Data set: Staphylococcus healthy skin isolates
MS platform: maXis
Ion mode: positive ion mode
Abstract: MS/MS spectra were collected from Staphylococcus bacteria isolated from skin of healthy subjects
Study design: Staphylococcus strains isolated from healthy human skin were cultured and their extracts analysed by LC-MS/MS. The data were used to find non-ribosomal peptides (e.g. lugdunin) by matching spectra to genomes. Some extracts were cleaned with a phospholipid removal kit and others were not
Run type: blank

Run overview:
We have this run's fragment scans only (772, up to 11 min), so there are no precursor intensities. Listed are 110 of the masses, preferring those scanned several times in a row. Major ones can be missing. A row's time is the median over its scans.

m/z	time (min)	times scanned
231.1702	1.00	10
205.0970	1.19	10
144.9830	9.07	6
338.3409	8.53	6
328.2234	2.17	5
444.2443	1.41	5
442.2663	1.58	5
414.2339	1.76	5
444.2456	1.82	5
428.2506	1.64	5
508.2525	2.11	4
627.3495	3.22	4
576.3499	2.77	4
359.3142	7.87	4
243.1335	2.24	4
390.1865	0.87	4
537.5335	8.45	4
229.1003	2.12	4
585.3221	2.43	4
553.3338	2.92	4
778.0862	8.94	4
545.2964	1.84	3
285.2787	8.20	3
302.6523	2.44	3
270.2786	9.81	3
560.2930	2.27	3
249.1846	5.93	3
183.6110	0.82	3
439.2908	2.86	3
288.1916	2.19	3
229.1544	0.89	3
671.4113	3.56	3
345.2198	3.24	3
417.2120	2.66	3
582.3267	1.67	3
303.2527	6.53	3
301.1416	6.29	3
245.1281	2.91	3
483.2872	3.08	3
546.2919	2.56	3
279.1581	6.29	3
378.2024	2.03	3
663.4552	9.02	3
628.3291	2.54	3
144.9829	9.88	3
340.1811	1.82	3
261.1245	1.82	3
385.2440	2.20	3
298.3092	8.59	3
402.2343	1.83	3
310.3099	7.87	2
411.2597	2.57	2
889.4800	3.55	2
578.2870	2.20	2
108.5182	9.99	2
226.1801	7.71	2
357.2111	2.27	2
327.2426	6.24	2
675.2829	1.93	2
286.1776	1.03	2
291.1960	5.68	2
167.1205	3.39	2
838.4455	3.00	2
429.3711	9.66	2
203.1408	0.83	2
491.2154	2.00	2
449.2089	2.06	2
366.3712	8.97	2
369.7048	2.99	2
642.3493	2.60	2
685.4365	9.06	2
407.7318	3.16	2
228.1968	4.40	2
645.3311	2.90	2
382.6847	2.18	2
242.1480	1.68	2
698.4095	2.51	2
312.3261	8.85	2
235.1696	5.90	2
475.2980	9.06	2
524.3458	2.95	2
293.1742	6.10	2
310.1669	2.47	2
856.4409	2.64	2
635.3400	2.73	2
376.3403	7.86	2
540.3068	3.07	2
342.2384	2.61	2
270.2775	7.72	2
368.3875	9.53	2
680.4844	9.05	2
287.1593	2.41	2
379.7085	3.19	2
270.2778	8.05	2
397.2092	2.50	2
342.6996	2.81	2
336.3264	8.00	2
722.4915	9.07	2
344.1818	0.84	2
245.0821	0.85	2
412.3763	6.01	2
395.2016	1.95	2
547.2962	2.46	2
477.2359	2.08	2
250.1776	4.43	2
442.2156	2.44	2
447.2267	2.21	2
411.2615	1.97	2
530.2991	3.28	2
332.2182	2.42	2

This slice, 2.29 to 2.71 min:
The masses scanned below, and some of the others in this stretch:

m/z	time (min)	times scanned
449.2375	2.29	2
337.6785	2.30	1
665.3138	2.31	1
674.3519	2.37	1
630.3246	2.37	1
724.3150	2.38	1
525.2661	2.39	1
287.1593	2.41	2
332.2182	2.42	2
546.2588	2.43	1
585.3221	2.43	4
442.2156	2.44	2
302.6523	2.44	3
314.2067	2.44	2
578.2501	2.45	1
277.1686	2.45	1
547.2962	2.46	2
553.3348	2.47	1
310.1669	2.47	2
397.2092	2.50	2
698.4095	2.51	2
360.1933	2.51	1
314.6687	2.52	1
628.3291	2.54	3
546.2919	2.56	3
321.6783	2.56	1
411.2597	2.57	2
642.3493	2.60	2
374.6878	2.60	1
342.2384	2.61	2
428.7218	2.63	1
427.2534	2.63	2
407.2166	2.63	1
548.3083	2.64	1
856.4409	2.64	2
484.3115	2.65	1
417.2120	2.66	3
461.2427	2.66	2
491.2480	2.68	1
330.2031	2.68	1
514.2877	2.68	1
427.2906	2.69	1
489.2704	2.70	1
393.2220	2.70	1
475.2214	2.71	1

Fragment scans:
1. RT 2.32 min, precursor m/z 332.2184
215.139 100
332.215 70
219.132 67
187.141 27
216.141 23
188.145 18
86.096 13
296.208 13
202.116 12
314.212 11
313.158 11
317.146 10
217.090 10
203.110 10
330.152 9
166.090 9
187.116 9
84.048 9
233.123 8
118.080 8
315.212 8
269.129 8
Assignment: Likely formula C15H29N3O5 ([M+H]+, ion C15H30N3O5+). This scan alone may not settle the call.
Ranked candidates for C15H29N3O5 [M+H]+: 0.16 Leu-Thr-Val, CC(C)CC(N)C(=O)NC(C(=O)NC(C(=O)O)C(C)C)C(C)O; 0.08 Ile-Thr-Val, CCC(C)C(N)C(=O)NC(C(=O)NC(C(=O)O)C(C)C)C(C)O; 0.76 none of these

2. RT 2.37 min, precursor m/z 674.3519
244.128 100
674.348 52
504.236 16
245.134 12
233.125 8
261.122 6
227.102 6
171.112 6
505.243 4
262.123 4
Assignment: Fragments: 233.125 C8H17N4O4+, 171.112 C8H15N2O2+. Likely formula C32H47N7O9 ([M+H]+, ion C32H48N7O9+).
Ranked candidates for C32H47N7O9 [M+H]+: 0.51 CC(N)C(=O)NC(C(=O)N1CCCC1C(=O)NC(Cc1ccc(O)cc1)C(=O)N1CCCC1C(=O)NC(CCC(N)=O)C(=O)O)C(C)C; 0.49 none of these

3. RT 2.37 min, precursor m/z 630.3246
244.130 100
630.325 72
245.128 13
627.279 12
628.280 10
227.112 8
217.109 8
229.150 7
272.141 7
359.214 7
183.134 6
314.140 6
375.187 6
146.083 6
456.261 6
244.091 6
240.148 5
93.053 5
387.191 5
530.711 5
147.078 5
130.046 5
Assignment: Ion formula probably C30H44N7O8+. This scan alone may not settle the call.

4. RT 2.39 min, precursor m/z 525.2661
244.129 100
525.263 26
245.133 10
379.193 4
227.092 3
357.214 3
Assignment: Likely formula C23H36N6O8 ([M+H]+, ion C23H37N6O8+). This scan alone may not settle the call.

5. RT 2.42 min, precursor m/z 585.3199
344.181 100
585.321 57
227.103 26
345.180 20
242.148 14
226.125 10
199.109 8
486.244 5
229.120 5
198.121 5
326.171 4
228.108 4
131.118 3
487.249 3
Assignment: Assigned ions: 486.244 C22H36N3O9+, 326.171 C15H24N3O5+, 226.125 C15H16NO+, 199.109 C9H15N2O3+. Likely formula C26H44N6O9 ([M+H]+, ion C26H45N6O9+).

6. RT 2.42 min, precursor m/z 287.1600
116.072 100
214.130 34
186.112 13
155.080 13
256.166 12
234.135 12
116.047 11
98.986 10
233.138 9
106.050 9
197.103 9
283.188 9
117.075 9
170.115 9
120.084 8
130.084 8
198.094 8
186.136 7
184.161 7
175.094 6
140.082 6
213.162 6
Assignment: By mass alone: 116.072 C5H10NO2+. Formula candidates: C13H23N2O5+ 0.14. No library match.

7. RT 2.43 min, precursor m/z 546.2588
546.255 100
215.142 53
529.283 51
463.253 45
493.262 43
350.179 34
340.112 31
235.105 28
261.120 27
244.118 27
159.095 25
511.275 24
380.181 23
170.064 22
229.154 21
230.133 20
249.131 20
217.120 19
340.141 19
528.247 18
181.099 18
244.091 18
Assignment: Neutral losses: H2O to 528.247. No confident formula. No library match.

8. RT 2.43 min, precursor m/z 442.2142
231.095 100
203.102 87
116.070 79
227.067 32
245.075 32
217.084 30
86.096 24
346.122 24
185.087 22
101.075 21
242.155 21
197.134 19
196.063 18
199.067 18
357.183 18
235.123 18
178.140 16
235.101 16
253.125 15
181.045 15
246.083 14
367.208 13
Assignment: By mass alone: 116.070 C5H10NO2+, 86.096 C5H12N+. Commonly read as 86.096 (leucine or isoleucine immonium), though other structures fit. No confident formula. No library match.

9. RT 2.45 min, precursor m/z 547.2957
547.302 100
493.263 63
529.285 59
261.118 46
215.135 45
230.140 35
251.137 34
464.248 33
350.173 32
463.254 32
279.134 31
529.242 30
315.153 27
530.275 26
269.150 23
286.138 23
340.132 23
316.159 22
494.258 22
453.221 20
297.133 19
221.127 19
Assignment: Neutral losses: H2O to 529.285, 3 H2O to 493.263. Formula candidates: C24H43N4O10+ 0.23; C29H43N2O8+ 0.21. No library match.

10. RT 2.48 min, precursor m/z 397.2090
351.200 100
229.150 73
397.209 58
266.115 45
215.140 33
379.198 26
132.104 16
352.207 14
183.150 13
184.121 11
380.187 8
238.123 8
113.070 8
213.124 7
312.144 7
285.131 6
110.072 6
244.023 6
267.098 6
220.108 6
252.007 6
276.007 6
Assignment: Neutral losses: H2O to 379.198. Likely formula C18H28N4O6 ([M+H]+, ion C18H29N4O6+). This scan alone may not settle the call.

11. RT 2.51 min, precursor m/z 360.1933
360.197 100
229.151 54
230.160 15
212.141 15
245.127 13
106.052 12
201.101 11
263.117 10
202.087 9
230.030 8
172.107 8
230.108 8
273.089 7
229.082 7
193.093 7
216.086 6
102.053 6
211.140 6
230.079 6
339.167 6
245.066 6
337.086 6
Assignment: Ion formula probably C16H30N3O4S+. This scan alone may not settle the call.
Ranked candidates for C16H29N3O4S [M+H]+: 0.06 Met-Leu-Pro, CSCCC(N)C(=O)NC(CC(C)C)C(=O)N1CCCC1C(=O)O; 0.06 Met-Ile-Pro, CCC(C)C(NC(=O)C(N)CCSC)C(=O)N1CCCC1C(=O)O; 0.88 none of these

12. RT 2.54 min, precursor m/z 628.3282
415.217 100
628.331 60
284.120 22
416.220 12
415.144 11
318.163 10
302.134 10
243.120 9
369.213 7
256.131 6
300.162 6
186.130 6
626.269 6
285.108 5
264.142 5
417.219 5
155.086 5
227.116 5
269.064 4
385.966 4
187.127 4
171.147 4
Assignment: Likely formula C27H45N7O10 ([M+H]+, ion C27H46N7O10+). This scan alone may not settle the call.

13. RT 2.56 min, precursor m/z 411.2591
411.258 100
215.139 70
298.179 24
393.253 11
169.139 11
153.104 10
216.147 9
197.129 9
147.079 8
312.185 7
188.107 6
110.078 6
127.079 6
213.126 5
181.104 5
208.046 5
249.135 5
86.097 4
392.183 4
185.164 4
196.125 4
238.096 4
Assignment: Likely formula C20H34N4O5 ([M+H]+, ion C20H35N4O5+). This scan alone may not settle the call.

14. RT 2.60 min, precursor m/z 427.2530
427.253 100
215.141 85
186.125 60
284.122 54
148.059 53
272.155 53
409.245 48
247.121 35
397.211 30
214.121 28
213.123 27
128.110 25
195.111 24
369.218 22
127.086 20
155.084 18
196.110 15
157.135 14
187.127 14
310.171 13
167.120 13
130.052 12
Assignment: Neutral losses: H2O to 409.245. Ion formula probably C20H35N4O6+. This scan alone may not settle the call.

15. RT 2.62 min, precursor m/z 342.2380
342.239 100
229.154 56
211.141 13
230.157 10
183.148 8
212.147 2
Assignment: Assigned product ions: 229.154 C11H21N2O3+, 211.141 C11H19N2O2+. Likely formula C17H31N3O4 ([M+H]+, ion C17H32N3O4+).
Ranked candidates for C17H31N3O4 [M+H]+: 0.19 diprotin A, CCC(C)C(N)C(=O)N1CCCC1C(=O)NC(C(=O)O)C(C)CC; 0.05 Leu-Pro-Ile, CCC(C)C(NC(=O)C1CCCN1C(=O)C(N)CC(C)C)C(=O)O; 0.04 Ile-Pro-Leu, CCC(C)C(N)C(=O)N1CCCC1C(=O)NC(CC(C)C)C(=O)O; 0.72 none of these

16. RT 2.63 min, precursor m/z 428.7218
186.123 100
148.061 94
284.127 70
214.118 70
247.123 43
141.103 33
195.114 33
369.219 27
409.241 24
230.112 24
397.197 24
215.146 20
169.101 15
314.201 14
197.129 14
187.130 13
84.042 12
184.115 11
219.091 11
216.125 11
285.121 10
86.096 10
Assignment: By mass alone: 86.096 C5H12N+. No confident formula. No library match.

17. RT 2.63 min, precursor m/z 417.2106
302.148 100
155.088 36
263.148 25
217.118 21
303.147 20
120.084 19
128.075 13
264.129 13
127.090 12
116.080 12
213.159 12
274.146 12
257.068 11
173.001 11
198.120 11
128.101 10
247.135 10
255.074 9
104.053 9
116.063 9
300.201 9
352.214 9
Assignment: Likely formula C21H28N4O5 ([M+H]+, ion C21H29N4O5+). This scan alone may not settle the call.

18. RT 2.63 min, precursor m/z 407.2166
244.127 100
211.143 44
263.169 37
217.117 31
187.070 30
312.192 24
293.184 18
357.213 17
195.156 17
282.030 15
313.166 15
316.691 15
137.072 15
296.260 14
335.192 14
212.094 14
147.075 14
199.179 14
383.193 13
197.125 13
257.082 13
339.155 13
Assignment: Neutral losses: C5H8 to 339.155. No confident formula. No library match.

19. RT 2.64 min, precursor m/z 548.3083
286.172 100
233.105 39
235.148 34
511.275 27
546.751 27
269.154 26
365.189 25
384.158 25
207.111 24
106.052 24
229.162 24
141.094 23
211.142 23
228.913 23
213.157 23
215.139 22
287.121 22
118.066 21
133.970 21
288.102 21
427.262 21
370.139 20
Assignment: Likely formula C27H41N5O7 ([M+H]+, ion C27H42N5O7+). This scan alone may not settle the call.

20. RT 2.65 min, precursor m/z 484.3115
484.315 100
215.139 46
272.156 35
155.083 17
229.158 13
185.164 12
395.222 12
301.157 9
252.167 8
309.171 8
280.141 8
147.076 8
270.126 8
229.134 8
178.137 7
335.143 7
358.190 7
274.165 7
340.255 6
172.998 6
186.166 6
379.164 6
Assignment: Likely formula C23H41N5O6 ([M+H]+, ion C23H42N5O6+). This scan alone may not settle the call.
Ranked candidates for C23H41N5O6 [M+H]+: 0.18 CC(C)CC(NC(=O)C(N)C(C)C)C(=O)NCC(=O)N1CCCC1C(=O)NC(C(=O)O)C(C)C; 0.82 none of these

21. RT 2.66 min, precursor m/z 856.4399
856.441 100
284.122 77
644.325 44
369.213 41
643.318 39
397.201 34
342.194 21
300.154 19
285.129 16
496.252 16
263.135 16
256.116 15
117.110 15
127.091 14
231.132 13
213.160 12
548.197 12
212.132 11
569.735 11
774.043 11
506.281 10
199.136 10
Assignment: Likely formula C37H61N9O14 ([M+H]+, ion C37H62N9O14+). Likely class: Carboxylic acids and derivatives. This scan alone may not settle the call.

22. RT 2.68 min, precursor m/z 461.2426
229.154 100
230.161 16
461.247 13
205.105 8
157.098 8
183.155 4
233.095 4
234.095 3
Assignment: Composition C20H37N4O6S+; not identified further. Likely class: Carboxylic acids and derivatives.

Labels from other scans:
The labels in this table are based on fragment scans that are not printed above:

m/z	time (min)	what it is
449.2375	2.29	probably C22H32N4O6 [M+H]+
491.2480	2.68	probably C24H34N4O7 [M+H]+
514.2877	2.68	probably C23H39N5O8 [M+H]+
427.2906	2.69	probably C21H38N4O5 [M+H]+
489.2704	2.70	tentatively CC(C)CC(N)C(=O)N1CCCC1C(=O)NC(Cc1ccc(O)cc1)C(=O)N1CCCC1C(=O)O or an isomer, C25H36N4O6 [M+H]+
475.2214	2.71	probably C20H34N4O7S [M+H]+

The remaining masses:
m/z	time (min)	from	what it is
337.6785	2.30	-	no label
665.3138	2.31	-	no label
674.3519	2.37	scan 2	probably C32H47N7O9 [M+H]+
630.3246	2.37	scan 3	tentatively C30H44N7O8+
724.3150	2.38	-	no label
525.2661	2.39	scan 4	probably C23H36N6O8 [M+H]+
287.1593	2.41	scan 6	no label
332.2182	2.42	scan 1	probably C15H29N3O5 [M+H]+
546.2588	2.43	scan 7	no label
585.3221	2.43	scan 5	probably C26H44N6O9 [M+H]+
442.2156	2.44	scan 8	no label
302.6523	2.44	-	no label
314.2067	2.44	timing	probably [M+H-H2O]+ of the molecule that gives 332.2182 (C15H29N3O5)
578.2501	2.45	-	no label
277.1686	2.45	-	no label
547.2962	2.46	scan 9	no label
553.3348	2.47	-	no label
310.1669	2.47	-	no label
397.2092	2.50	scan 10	probably C18H28N4O6 [M+H]+
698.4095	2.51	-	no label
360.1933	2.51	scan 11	tentatively C16H30N3O4S+
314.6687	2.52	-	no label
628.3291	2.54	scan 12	probably C27H45N7O10 [M+H]+
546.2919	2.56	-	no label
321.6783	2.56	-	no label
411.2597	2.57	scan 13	probably C20H34N4O5 [M+H]+
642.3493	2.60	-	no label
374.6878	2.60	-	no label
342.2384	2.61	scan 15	probably C17H31N3O4 [M+H]+
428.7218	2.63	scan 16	no label
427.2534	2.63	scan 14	tentatively C20H35N4O6+
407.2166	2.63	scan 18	no label
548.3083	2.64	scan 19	probably C27H41N5O7 [M+H]+
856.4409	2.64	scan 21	probably C37H61N9O14 [M+H]+
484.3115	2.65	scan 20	probably C23H41N5O6 [M+H]+
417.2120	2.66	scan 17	probably C21H28N4O5 [M+H]+
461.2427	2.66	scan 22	C20H37N4O6S+
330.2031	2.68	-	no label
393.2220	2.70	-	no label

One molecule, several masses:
- At 2.42 min, 2 masses probably come from one molecule, C15H29N3O5: 332.2182 [M+H]+ and 314.2067 [M+H-H2O]+.